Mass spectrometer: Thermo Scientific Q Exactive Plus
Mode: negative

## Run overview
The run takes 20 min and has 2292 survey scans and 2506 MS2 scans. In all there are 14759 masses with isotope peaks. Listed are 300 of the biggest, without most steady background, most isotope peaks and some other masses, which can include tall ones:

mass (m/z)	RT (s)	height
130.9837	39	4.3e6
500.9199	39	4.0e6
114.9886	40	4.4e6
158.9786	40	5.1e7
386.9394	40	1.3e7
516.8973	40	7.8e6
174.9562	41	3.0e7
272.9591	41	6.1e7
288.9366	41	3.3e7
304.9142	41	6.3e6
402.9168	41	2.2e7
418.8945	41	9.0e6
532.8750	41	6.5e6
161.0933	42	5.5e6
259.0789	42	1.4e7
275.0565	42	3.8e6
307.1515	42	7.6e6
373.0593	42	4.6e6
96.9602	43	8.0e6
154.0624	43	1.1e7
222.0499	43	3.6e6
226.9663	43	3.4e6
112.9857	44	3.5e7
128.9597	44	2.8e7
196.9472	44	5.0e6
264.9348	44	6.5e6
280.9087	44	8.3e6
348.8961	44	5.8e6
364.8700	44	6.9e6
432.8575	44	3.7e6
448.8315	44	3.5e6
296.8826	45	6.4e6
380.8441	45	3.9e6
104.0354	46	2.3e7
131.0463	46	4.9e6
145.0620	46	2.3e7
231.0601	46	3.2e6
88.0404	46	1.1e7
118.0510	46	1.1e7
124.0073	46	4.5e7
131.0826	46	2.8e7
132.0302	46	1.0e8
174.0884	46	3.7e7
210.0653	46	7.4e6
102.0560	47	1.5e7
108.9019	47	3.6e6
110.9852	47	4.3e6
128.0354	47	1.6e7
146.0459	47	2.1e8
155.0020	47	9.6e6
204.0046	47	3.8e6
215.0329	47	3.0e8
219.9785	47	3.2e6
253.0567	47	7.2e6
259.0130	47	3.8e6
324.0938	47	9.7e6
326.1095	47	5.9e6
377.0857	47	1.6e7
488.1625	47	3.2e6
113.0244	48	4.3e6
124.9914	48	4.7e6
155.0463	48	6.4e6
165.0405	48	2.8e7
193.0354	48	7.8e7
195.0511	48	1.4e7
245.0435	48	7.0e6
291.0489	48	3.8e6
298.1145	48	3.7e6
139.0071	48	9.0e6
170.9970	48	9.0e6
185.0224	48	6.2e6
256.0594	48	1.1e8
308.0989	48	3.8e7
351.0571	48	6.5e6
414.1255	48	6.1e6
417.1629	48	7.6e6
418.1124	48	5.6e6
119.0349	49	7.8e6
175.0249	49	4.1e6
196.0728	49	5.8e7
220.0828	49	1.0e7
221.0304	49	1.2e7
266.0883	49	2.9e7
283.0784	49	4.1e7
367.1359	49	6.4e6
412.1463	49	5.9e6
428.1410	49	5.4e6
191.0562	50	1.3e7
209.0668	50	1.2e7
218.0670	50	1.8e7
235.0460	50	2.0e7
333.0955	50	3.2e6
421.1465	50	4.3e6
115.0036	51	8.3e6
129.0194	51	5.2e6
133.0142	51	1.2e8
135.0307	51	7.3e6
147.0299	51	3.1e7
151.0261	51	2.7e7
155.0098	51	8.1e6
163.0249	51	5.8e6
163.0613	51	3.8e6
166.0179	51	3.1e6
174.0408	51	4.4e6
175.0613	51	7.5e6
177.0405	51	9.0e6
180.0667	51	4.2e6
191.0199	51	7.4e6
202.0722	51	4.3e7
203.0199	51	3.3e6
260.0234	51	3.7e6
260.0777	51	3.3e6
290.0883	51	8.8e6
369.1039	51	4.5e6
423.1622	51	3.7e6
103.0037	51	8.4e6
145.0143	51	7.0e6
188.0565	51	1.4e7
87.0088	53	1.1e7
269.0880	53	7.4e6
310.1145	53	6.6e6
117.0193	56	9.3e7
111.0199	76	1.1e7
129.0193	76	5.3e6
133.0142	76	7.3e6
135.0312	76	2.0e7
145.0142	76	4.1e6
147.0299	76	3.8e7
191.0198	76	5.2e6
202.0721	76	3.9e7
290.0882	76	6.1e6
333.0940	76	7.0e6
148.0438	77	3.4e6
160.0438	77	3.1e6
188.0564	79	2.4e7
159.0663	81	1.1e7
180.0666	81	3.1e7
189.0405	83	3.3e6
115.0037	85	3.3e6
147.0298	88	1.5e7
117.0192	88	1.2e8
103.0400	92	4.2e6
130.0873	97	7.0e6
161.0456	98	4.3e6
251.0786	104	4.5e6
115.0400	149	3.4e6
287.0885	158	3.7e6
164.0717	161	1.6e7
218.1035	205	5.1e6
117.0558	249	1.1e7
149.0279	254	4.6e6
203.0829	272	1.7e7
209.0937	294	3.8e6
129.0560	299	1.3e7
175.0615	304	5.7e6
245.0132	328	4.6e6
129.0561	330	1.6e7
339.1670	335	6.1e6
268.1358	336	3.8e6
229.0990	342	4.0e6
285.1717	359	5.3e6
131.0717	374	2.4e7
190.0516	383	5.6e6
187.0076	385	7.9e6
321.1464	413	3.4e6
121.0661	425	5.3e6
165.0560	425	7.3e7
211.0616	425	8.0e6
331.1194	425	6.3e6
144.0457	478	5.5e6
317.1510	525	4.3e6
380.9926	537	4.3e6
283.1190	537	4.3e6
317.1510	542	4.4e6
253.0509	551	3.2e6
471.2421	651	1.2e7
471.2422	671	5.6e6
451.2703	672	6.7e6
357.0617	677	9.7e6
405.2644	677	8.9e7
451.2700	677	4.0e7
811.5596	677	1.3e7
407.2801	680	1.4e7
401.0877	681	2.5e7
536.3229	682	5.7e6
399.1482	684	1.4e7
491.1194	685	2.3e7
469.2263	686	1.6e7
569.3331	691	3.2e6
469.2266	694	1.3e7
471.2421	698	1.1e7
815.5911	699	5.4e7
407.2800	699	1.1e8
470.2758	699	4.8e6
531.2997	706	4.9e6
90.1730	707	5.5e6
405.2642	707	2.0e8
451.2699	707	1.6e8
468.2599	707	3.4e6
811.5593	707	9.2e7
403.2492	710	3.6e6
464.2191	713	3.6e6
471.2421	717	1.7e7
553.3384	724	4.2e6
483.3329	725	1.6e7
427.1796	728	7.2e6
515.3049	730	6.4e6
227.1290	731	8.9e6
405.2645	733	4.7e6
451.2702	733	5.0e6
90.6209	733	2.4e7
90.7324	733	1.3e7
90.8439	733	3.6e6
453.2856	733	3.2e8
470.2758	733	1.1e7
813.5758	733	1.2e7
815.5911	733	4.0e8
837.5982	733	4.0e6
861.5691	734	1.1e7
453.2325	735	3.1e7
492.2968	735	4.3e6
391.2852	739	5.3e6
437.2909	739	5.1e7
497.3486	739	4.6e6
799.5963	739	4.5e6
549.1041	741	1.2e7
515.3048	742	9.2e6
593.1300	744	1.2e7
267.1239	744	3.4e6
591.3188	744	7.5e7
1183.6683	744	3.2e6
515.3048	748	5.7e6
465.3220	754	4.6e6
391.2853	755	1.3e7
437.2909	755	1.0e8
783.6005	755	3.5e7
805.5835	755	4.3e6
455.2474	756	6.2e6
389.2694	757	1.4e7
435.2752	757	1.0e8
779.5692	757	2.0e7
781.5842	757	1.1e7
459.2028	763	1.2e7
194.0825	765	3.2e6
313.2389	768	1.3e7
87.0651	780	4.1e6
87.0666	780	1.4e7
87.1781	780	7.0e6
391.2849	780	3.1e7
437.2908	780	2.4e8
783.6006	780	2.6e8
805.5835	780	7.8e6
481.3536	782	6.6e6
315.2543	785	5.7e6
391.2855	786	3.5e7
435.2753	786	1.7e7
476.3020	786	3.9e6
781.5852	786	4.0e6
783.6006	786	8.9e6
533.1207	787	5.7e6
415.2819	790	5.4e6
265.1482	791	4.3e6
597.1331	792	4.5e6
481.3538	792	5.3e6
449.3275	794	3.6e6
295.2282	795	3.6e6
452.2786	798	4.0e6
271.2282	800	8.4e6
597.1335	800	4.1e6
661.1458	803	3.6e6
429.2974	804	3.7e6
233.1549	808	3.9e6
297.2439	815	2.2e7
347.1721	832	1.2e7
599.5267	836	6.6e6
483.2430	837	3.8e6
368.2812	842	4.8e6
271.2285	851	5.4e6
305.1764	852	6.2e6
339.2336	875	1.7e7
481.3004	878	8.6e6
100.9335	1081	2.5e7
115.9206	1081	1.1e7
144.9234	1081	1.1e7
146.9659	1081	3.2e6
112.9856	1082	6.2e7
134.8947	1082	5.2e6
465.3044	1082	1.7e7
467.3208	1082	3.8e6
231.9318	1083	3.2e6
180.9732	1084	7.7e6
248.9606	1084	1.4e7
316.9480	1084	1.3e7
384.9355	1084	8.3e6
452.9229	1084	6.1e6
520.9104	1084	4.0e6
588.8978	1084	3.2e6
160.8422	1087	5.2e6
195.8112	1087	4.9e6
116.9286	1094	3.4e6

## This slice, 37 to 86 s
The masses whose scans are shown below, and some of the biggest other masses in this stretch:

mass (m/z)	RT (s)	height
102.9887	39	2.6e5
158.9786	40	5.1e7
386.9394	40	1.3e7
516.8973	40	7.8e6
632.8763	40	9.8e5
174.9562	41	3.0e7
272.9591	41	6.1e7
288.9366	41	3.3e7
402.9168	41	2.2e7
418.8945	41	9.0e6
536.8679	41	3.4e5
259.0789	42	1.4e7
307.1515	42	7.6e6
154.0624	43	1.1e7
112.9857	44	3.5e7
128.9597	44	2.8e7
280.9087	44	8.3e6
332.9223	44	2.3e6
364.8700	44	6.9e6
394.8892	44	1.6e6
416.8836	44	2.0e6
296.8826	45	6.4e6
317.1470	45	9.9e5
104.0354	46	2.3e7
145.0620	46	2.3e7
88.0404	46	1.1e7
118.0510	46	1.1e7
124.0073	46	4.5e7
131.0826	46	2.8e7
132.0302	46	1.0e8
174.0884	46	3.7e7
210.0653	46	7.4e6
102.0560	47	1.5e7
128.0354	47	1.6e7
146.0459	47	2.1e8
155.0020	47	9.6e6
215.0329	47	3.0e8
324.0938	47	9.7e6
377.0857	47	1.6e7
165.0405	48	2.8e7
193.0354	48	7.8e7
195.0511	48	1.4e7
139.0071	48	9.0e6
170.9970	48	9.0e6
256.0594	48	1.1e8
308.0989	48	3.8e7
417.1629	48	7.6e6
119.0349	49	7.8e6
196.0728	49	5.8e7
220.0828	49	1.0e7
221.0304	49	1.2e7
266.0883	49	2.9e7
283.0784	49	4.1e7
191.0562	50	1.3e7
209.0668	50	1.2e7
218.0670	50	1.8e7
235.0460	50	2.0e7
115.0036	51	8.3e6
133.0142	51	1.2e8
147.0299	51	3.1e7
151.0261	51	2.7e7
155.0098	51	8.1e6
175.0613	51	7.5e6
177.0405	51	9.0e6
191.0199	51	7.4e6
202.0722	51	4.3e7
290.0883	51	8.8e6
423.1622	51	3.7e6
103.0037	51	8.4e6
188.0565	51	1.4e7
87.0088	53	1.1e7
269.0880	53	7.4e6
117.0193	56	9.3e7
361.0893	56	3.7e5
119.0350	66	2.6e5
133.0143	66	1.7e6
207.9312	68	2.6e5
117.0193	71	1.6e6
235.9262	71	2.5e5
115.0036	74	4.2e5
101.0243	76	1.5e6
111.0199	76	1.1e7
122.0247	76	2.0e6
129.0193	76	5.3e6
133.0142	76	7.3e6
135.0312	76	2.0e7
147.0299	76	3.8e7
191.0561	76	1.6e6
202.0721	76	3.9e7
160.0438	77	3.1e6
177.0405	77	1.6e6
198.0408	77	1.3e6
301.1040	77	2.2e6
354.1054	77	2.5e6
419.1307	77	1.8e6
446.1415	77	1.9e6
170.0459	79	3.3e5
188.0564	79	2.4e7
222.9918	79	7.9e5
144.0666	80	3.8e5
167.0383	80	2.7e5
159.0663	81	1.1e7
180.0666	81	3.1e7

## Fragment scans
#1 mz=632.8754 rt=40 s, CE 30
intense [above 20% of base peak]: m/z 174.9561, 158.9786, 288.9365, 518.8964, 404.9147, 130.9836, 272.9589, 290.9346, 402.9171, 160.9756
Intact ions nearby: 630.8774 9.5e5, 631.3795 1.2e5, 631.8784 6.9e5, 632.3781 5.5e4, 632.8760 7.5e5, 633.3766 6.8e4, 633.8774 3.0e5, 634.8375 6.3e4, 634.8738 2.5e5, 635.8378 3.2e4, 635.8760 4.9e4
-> Likely inorganic or metal-containing ion. Estimated probability 0.65.

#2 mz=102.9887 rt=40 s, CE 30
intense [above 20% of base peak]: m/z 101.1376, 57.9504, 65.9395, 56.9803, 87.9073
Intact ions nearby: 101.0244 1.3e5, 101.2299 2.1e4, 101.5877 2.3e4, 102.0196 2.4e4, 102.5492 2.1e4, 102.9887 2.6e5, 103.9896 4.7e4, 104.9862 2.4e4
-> Likely inorganic or metal-containing ion. Estimated probability 0.65.

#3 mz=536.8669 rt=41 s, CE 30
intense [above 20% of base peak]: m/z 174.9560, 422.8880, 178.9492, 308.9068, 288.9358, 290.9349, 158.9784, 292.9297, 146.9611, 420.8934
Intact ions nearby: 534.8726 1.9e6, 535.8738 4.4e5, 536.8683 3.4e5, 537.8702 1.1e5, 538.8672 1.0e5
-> Likely inorganic or metal-containing ion. Estimated probability 0.80.

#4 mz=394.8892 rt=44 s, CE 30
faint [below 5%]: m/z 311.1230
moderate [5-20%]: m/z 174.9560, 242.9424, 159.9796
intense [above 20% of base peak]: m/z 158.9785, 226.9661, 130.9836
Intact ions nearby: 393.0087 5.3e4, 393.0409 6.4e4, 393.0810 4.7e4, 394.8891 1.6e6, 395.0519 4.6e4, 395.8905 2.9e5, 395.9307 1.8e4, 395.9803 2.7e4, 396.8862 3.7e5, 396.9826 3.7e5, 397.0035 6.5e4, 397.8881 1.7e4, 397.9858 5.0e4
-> Likely inorganic or metal-containing ion. Estimated probability 0.80.

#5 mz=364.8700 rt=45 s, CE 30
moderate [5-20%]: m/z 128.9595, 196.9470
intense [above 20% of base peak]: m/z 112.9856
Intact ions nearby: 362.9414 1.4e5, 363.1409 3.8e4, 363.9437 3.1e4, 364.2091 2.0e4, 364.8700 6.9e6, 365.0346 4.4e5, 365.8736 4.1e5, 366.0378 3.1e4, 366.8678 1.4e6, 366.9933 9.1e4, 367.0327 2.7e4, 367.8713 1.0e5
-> Likely inorganic or metal-containing ion. A better scan would help confirm this. Estimated probability 0.74.

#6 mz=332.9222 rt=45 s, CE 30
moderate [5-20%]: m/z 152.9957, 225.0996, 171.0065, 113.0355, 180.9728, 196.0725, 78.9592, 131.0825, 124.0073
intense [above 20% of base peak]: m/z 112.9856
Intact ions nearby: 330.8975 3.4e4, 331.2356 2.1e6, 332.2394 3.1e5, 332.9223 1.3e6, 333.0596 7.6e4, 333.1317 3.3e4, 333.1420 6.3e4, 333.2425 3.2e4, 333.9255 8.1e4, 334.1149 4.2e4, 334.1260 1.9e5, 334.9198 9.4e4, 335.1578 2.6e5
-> Likely salt cluster ion: C5HO6F6NaK-. A better scan would help confirm this. Estimated probability 0.94.

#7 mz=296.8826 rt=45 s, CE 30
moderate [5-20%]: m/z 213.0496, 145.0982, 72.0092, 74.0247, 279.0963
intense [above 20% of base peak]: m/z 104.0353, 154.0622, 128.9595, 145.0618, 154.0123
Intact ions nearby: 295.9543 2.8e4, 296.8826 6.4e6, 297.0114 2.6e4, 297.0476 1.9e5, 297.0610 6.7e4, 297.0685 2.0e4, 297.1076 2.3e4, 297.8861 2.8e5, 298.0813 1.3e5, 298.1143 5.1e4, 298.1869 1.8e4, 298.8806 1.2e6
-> Not annotated.

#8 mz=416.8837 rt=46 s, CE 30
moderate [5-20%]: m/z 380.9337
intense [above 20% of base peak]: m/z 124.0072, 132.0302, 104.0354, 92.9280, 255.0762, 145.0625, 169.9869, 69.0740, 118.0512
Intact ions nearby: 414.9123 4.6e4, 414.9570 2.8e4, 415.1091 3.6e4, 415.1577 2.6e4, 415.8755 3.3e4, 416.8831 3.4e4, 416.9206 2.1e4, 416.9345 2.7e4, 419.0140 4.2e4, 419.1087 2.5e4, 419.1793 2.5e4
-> Likely salt cluster ion: C6H6O12Na3K2-. A better scan would help confirm this. Estimated probability 0.87. The spectrum may be mixed.

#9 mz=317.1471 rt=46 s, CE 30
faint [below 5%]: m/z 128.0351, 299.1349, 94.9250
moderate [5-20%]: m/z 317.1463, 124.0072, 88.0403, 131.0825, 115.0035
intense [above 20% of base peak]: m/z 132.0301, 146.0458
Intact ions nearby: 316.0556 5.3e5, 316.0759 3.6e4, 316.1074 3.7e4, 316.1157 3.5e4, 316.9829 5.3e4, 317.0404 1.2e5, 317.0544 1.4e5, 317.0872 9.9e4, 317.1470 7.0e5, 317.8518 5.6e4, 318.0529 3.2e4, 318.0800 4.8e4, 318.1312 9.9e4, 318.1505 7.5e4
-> Best ion formula, uncertain: C12H21N4O6-. Estimated probability 0.72.
Fragment ions:
317.1463 C12H21N4O6- precursor
299.1349 C12H19N4O5- (H2O lost)
146.0458 C5H8NO4-
132.0301 C4H6NO4-
131.0825 C5H11N2O2-
128.0351 C5H6NO3-
115.0035 C4H3O4-
88.0403 C3H6NO2-

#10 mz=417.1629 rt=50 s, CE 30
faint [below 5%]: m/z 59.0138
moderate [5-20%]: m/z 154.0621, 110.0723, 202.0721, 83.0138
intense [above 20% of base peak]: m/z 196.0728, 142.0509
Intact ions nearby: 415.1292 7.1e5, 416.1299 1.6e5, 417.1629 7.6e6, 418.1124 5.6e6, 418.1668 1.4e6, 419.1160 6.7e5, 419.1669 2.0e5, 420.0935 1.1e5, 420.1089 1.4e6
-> Ranked ion formulas (unconfirmed): C16H25N4O9-, score 0.74. Top candidate: [M-H]- of C16H26N4O9. Under C16H25N4O9-: assigned product ions: 202.0721 C8H12NO5-, 196.0728 C8H10N3O3-, 154.0621 C6H8N3O2-, 142.0509 C6H8NO3-, 110.0723 C5H8N3-, 83.0138 C4H3O2-, 59.0138 C2H3O2-.

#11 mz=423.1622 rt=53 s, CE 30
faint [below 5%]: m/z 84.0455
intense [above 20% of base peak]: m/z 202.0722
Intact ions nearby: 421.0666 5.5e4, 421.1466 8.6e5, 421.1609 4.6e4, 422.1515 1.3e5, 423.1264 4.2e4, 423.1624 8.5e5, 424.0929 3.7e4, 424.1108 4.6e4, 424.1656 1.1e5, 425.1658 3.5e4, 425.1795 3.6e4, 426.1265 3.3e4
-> Best ion formula, uncertain: C16H27N2O11-. Estimated probability 0.65.
Possible structures for C16H28N2O11 [M-H]- (probability):
NAGOS-2, CC(=O)NC1C(O)OC(CO)C(OC2OC(CO)C(O)C(O)C2NC(C)=O)C1O: 22%
CC(=O)NC1C(O)OC(COC2OC(CO)C(O)C(O)C2NC(C)=O)C(O)C1O: 12%
GlcpNAc-(1->3)-GalpNAc, CC(=O)NC1C(OC2C(O)C(CO)OC(O)C2NC(C)=O)OC(CO)C(O)C1O: 4%
other: 62%
Fragment ions:
202.0722 C8H12NO5-
84.0455 C4H6NO-

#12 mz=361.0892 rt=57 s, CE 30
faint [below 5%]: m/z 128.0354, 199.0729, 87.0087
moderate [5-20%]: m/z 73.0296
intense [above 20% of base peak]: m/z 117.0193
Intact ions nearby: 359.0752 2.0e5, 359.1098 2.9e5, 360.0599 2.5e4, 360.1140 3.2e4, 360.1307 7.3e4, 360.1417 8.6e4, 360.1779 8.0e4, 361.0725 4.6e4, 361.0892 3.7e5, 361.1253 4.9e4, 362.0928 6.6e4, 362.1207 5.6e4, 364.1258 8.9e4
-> Best ion formula, uncertain: C13H17N2O10-. Estimated probability 0.58.
Fragment ions:
199.0729 C8H11N2O4-
128.0354 C5H6NO3-
117.0193 C4H5O4-
87.0087 C3H3O3-
73.0296 C3H5O2-

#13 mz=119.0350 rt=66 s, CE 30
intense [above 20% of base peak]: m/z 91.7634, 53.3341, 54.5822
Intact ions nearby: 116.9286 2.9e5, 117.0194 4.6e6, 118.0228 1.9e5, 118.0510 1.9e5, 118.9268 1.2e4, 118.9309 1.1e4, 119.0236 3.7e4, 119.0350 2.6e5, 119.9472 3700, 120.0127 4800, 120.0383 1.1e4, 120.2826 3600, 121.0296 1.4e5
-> Best ion formula, uncertain: C4H7O4-. A better scan would help confirm this. Much of the strong signal is not assigned to this ion.

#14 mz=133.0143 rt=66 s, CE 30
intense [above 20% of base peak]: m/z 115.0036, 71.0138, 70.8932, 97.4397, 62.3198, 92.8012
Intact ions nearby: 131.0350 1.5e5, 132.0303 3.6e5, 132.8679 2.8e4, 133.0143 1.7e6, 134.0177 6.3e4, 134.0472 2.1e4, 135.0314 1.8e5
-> Ion formula C4H5O5-; adduct and structure open. Much of the strong signal is not assigned to this ion.

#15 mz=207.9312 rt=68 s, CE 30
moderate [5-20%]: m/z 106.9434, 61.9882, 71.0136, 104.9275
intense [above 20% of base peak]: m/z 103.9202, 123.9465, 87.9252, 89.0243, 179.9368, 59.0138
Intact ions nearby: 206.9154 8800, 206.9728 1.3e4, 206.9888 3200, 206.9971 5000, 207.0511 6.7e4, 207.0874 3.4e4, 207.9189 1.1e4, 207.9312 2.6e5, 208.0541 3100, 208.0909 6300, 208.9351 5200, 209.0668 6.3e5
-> Likely inorganic or metal-containing ion. Estimated probability 0.80.

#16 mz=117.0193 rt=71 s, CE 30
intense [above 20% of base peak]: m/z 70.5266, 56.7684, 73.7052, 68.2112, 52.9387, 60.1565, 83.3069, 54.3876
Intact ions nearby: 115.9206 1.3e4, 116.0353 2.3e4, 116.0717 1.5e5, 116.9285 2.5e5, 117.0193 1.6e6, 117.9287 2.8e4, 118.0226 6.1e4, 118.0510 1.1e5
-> Ion formula C4H5O4-; adduct and structure open. A better scan would help confirm this. Much of the strong signal is not assigned to this ion.

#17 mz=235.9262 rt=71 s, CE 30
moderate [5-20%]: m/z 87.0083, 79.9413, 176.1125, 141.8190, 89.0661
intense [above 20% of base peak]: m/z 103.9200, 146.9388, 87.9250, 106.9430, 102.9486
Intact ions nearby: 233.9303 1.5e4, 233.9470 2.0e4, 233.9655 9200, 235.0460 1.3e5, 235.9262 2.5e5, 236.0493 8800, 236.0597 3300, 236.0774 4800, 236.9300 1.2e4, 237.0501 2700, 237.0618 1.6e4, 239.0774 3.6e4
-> Likely inorganic or metal-containing ion. Estimated probability 0.80.

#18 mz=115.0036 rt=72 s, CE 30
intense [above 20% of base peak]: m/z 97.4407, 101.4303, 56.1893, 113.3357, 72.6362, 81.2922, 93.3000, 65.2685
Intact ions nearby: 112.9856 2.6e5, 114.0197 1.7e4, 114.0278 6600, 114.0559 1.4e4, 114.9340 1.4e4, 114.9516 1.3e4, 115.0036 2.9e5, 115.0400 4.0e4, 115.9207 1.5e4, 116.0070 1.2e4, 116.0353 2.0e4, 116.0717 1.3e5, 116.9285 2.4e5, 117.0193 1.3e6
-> Ion formula C4H3O4-; adduct and structure open. A better scan would help confirm this. Much of the strong signal is not assigned to this ion.

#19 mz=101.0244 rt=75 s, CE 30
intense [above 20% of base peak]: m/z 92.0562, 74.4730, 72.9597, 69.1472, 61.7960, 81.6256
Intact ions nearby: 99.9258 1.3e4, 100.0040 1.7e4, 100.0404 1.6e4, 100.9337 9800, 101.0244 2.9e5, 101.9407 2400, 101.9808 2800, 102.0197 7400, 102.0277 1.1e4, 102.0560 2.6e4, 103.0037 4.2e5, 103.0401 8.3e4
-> Ion formula C4H5O3-; adduct and structure open. Possibly formed in the source. Much of the strong signal is not assigned to this ion.

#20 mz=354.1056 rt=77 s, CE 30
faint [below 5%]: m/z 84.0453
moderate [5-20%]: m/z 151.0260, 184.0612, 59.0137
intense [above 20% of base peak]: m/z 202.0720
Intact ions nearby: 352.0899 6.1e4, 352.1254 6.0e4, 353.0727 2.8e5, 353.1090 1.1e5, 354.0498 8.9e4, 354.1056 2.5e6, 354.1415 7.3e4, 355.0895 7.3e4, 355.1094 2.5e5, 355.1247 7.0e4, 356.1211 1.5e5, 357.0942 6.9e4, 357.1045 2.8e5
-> Precursor loses C8H13NO5 to 151.0260.

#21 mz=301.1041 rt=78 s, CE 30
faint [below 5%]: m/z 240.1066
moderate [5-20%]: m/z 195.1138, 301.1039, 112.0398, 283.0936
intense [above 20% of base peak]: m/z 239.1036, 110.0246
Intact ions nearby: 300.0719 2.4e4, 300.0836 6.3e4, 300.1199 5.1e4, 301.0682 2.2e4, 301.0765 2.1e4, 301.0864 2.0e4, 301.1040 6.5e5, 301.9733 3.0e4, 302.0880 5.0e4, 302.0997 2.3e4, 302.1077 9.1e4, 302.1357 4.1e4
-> C12H17N2O7-; most likely C12H18N2O7 as [M-H]-. No structure assigned. Estimated probability 0.83.
Possible structures for C12H18N2O7 [M-H]- (probability):
NC(CCCCN1C(=O)CC(O)(CC(=O)O)C1=O)C(=O)O: 17%
NCCCCC1OC(=O)CC2(O)CC(=O)OC1(N)OC2=O: 3%
other: 80%
Fragment ions:
301.1039 C12H17N2O7- precursor
283.0936 C12H15N2O6- (H2O lost)
239.1036 C11H15N2O4- (CH2O3 lost)
195.1138 C10H15N2O2-
112.0398 C5H6NO2-
110.0246 C5H4NO2-

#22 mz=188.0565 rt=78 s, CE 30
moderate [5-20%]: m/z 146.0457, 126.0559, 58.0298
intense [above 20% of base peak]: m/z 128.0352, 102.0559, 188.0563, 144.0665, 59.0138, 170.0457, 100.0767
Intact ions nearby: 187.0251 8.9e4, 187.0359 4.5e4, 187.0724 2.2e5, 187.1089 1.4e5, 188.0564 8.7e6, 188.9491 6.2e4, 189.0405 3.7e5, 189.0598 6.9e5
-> C7H11NO5, seen as [M-H]-. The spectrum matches N-acetyl-dl-glutamic acid, C(CC(NC(C)=O)C(=O)O)C(=O)O (MSI level 2). Regioisomers cannot be ruled out by MS2.
Fragment ions:
188.0563 C7H10NO5- precursor
170.0457 C7H8NO4- (H2O lost)
146.0457 C5H8NO4- (C2H2O lost)
144.0665 C6H10NO3- (CO2 lost)
128.0352 C5H6NO3- from *CC(NC(C)=O)C(=O)O
126.0559 C6H8NO2- (CH2O3 lost)
102.0559 C4H8NO2- (C3H2O3 lost)
100.0767 C5H10NO- (C2O4 lost)
59.0138 C2H3O2- acetate or sugar cross-ring ion
58.0298 C2H4NO-

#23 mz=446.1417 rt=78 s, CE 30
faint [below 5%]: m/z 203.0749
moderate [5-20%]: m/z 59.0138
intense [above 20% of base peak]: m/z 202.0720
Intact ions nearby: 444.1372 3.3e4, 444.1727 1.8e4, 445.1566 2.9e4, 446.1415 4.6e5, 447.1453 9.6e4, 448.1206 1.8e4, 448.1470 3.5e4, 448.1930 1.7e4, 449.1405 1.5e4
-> Ranked ion formulas (unconfirmed): C17H24N3O11-, score 0.61; C19H29NO7PS-, score 0.09. Top candidate: [M-H]- of C17H25N3O11. Under C17H24N3O11-: assigned ions: 202.0720 C8H12NO5-, 59.0138 C2H3O2-.

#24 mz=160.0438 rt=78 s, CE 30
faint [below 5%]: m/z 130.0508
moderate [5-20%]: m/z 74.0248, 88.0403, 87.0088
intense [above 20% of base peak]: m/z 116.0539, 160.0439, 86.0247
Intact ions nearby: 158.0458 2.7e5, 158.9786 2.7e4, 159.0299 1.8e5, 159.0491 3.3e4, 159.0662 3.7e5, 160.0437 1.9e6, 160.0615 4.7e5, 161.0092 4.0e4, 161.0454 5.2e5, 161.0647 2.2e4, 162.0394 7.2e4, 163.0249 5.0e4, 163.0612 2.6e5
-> Precursor loses CO2 to 116.0539.

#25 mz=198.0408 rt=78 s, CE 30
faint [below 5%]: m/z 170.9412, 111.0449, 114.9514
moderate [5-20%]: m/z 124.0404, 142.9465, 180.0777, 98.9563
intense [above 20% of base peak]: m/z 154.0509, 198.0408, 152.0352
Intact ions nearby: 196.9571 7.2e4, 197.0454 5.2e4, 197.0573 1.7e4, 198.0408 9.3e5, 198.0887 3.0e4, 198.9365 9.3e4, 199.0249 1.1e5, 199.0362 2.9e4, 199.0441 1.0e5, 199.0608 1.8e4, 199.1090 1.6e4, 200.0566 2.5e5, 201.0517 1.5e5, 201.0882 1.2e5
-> Ion formula C8H8NO5-; adduct and structure open. Estimated probability 1.00.
Fragment ions:
198.0408 C8H8NO5- precursor
154.0509 C7H8NO3- (CO2 lost)
152.0352 C7H6NO3- (CH2O2 lost)
124.0404 C6H6NO2- (C2H2O3 lost)
111.0449 C6H7O2- (C2HNO3 lost)

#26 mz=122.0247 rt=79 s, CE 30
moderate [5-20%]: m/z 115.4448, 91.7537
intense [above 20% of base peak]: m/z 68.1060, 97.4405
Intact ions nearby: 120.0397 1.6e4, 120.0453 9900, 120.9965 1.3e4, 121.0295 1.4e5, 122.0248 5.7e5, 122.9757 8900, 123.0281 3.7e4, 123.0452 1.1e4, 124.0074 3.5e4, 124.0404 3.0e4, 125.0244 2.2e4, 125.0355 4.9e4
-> Best ion formula, uncertain: C6H4NO2-. A better scan would help confirm this. Much of the strong signal is not assigned to this ion.

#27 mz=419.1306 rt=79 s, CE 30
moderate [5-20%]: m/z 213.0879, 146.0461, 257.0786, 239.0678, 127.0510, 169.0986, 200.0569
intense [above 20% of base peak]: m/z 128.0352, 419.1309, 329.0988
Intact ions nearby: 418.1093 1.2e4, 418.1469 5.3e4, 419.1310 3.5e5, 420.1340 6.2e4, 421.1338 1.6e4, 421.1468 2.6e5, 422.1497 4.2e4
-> C16H23N2O11-; most likely C16H24N2O11 as [M-H]-. No structure assigned. Estimated probability 0.97. Class: Carboxylic acids and derivatives.
Possible structures for C16H24N2O11 [M-H]- (probability):
O=C(O)CCC(NC(=O)C1CCC(=O)N1CC1(O)OC(CO)C(O)C1O)C(=O)O (in silico): 13%
other: 87%
Fragment ions:
419.1309 C16H23N2O11- precursor
329.0988 C13H17N2O8- (C3H6O3 lost)
257.0786 C10H13N2O6-
239.0678 C10H11N2O5-
213.0879 C9H13N2O4-
200.0569 C8H10NO5-
169.0986 C8H13N2O2-
146.0461 C5H8NO4-
128.0352 C5H6NO3-
127.0510 C5H7N2O2-

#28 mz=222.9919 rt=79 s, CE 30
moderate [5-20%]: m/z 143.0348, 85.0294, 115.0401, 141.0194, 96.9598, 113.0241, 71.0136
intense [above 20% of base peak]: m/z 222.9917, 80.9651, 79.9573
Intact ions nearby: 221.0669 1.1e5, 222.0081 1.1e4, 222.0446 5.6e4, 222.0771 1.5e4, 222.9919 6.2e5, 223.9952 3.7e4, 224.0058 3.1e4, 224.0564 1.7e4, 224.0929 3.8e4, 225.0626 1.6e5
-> C6H7O7S-; most likely C6H8O7S as [M-H]-. No structure assigned. Estimated probability 0.99.
Fragment ions:
222.9917 C6H7O7S- precursor
143.0348 C6H7O4- (SO3 lost)
141.0194 C6H5O4- (H2O3S lost)
115.0401 C5H7O3-
113.0241 C5H5O3-
96.9598 HO4S-
85.0294 C4H5O2-
80.9651 HO3S-
71.0136 C3H3O2-

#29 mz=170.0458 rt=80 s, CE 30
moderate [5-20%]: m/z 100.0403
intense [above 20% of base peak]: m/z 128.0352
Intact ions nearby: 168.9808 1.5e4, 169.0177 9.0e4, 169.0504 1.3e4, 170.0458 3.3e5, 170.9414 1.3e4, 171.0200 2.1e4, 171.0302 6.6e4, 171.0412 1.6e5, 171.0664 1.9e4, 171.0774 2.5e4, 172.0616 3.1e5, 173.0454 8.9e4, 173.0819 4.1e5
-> Appears at about the same time as scan 22, and together they fit one molecule, C7H11NO5, as [M-H]- there and [M-H-H2O]- here. That would make the ion C7H8NO4-.
Fragment ions:
128.0352 C5H6NO3- (C2H2O lost)
100.0403 C4H6NO2- (C3H2O2 lost)

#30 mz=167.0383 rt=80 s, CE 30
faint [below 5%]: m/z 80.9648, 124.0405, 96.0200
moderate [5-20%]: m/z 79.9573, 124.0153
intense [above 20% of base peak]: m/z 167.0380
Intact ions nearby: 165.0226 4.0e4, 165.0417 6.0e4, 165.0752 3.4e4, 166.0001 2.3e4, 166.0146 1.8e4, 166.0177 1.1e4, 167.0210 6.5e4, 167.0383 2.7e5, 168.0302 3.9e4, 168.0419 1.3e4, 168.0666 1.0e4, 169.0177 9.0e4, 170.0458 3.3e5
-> C5H11O4S-; most likely C5H12O4S as [M-H]-. No structure assigned. Estimated probability 0.98.
Possible structures for C5H12O4S [M-H]- (probability):
3-hydroxy-2,2-dimethylpropane-1-sulfonic acid, CC(C)(CO)CS(=O)(=O)O: 13%
4-hydroxypentane-1-sulfonic acid, CC(O)CCCS(=O)(=O)O: 4%
4-hydroxy-3-methylbutane-2-sulfonic acid, CC(CO)C(C)S(=O)(=O)O: 4%
4-hydroxy-2-methylbutane-1-sulfonic acid, CC(CCO)CS(=O)(=O)O: 4%
other: 75%
Fragment ions:
167.0380 C5H11O4S- precursor
80.9648 HO3S- (C5H10O lost)

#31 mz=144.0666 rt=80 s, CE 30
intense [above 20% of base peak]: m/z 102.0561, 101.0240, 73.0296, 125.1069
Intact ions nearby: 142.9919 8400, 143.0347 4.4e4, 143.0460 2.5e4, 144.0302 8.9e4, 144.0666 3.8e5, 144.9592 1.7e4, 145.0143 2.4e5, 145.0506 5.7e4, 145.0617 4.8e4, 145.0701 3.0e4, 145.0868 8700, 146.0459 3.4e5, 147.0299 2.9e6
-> Elutes with scan 22, whose fragments include this mass, so it may be a piece formed before the scan. Going by this scan only: Ion formula C6H10NO3-; adduct and structure open. Possibly formed in the source. Estimated probability 1.00.
Fragment ions:
102.0561 C4H8NO2- (C2H2O lost)
101.0240 C4H5O3- (C2H5N lost)
73.0296 C3H5O2- (C3H5NO lost)

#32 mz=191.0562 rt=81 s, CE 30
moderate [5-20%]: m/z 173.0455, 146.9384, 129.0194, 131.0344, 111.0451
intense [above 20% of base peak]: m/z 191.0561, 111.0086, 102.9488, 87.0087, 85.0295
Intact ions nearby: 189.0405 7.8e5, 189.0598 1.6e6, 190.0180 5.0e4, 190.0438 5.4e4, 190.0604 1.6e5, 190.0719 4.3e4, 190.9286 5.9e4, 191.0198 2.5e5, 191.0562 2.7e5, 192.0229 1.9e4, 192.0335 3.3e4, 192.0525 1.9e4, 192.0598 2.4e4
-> Ion formula C7H11O6-; adduct and structure open. Estimated probability 1.00. Class: Organooxygen compounds.
Fragment ions:
191.0561 C7H11O6- precursor
173.0455 C7H9O5- (H2O lost)
131.0344 C5H7O4- (C2H4O2 lost)
129.0194 C5H5O4- (C2H6O2 lost)
111.0451 C6H7O2- (CH4O4 lost)
111.0086 C5H3O3-
87.0087 C3H3O3-
85.0295 C4H5O2-

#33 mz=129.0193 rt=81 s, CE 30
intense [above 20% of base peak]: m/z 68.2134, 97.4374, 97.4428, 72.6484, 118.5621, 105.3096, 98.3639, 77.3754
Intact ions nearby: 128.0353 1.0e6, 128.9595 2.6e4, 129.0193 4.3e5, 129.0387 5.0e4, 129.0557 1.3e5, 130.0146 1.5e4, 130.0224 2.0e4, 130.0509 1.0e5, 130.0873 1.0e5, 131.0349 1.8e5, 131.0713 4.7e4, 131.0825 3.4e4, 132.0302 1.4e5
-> Ion formula C5H5O4-; adduct and structure open. Another ion of the same compound would help confirm this. Much of the strong signal is not assigned to this ion.

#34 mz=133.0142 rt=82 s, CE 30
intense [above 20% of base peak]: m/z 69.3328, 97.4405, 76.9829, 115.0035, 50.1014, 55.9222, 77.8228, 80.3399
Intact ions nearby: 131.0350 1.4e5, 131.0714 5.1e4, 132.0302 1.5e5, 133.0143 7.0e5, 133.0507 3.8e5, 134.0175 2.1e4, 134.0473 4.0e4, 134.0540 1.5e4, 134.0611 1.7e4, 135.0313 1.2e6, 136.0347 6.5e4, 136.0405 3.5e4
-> Ion formula C4H5O5-; adduct and structure open. Much of the strong signal is not assigned to this ion.

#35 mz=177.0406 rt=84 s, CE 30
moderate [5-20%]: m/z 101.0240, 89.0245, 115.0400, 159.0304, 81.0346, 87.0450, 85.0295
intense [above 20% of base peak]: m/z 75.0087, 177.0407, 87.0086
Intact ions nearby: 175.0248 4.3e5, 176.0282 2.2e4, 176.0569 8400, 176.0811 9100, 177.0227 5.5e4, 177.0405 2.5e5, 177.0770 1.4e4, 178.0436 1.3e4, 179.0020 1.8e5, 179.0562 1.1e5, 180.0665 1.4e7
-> Ion formula C6H9O6-; adduct and structure open. Estimated probability 0.92.
Fragment ions:
177.0407 C6H9O6- precursor
159.0304 C6H7O5- (H2O lost)
115.0400 C5H7O3- (CH2O3 lost)
101.0240 C4H5O3- (C2H4O3 lost)
89.0245 C3H5O3- (C3H4O3 lost)
87.0450 C4H7O2- (C2H2O4 lost)
87.0086 C3H3O3- (C3H6O3 lost)
85.0295 C4H5O2- (C2H4O4 lost)
81.0346 C5H5O- (CH4O5 lost)
75.0087 C2H3O3-

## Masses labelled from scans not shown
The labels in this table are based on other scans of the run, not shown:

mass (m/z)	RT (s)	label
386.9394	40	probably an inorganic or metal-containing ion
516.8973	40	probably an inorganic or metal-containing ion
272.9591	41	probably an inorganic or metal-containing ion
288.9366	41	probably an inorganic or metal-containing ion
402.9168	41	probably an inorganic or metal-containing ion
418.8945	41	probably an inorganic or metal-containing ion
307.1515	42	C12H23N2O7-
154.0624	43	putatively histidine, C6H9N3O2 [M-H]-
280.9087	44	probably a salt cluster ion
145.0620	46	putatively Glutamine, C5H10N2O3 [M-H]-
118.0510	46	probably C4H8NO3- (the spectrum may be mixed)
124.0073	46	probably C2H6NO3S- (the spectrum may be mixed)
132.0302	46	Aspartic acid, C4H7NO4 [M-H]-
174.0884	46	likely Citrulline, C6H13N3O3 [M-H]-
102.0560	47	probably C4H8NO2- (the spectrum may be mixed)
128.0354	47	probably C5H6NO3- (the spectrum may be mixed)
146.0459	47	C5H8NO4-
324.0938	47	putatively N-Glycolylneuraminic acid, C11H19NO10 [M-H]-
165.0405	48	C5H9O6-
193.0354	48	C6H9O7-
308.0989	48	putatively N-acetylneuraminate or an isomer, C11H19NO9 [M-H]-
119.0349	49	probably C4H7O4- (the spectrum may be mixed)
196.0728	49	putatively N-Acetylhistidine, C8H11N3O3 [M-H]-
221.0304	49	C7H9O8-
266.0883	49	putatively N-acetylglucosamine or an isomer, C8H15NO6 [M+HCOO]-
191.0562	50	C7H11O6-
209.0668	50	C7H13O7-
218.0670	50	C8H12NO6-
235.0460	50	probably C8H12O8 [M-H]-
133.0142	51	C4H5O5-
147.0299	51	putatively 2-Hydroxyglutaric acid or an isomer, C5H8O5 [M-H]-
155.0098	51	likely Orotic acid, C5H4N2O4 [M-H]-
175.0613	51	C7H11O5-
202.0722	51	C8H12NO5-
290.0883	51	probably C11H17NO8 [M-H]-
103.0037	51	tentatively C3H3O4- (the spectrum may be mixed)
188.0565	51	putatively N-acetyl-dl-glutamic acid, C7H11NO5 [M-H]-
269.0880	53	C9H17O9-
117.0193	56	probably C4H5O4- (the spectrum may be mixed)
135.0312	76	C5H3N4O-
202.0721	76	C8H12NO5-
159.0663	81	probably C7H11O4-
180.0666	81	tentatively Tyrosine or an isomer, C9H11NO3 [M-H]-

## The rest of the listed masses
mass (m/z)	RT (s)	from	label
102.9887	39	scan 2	probably an inorganic or metal-containing ion
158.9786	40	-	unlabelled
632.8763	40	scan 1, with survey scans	probably an isotope peak of 630.8776
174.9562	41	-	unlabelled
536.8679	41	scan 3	probably an inorganic or metal-containing ion
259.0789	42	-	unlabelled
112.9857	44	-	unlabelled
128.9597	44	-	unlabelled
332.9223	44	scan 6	probably a salt cluster ion
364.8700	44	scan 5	probably an inorganic or metal-containing ion
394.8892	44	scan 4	probably an inorganic or metal-containing ion
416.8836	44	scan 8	probably a salt cluster ion
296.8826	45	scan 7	unlabelled
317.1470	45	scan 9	tentatively C12H21N4O6-
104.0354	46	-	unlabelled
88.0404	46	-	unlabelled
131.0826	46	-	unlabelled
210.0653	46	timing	probably [M+Cl]- of the molecule that gives 174.0884 (likely Citrulline)
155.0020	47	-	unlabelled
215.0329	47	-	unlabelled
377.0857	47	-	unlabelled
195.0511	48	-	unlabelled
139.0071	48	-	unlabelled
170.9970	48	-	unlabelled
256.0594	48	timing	probably [M+Cl]- of the molecule that gives 266.0883 (putatively N-acetylglucosamine or an isomer)
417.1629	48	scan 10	unlabelled
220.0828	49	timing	probably [M-H]- of the molecule that gives 266.0883 (putatively N-acetylglucosamine or an isomer)
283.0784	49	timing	probably [M+NO3]- of the molecule that gives 266.0883 (putatively N-acetylglucosamine or an isomer)
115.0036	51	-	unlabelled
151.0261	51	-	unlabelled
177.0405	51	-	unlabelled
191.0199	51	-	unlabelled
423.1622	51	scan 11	tentatively C16H27N2O11-
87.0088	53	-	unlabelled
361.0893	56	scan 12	tentatively C13H17N2O10-
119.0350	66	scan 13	tentatively C4H7O4- (the spectrum may be mixed)
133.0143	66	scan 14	probably C4H5O5- (the spectrum may be mixed)
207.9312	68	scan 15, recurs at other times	probably an inorganic or metal-containing ion (perhaps background, or a peak's tail)
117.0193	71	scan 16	probably C4H5O4- (the spectrum may be mixed)
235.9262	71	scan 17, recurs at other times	probably an inorganic or metal-containing ion (perhaps background, or a peak's tail)
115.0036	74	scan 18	probably C4H3O4- (the spectrum may be mixed)
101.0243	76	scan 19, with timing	C4H5O3-, probably an in-source fragment of the molecule that gives 177.0405 (C6H9O6-)
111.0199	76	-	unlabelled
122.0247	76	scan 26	tentatively C6H4NO2- (the spectrum may be mixed)
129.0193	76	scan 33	probably C5H5O4- (the spectrum may be mixed)
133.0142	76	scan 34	probably C4H5O5- (the spectrum may be mixed)
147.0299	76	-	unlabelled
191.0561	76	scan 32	C7H11O6-
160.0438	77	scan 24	unlabelled
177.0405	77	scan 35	C6H9O6-
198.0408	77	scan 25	C8H8NO5-
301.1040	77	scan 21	probably C12H18N2O7 [M-H]-
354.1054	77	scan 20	unlabelled
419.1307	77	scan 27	probably C16H24N2O11 [M-H]-
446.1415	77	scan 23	unlabelled
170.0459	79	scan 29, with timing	probably [M-H-H2O]- of the molecule that gives 188.0564 (putatively N-acetyl-dl-glutamic acid)
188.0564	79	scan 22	putatively N-acetyl-dl-glutamic acid, C7H11NO5 [M-H]-
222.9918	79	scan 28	probably C6H8O7S [M-H]-
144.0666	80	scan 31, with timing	C6H10NO3-, probably an in-source fragment of the molecule that gives 188.0564 (putatively N-acetyl-dl-glutamic acid)
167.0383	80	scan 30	probably C5H12O4S [M-H]-

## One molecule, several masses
- At 46 s, 2 masses probably come from one molecule, likely Citrulline (C6H13N3O3): 174.0884 [M-H]- and 210.0653 [M+Cl]-.
- At 49 s, 4 masses probably come from one molecule, putatively N-acetylglucosamine or an isomer (C8H15NO6): 266.0883 [M+HCOO]-, 220.0828 [M-H]-, 256.0594 [M+Cl]- and 283.0784 [M+NO3]-.
- At 79 s, 3 masses probably come from one molecule, putatively N-acetyl-dl-glutamic acid (C7H11NO5): 188.0564 [M-H]-, 170.0459 [M-H-H2O]- and 144.0666 fragment.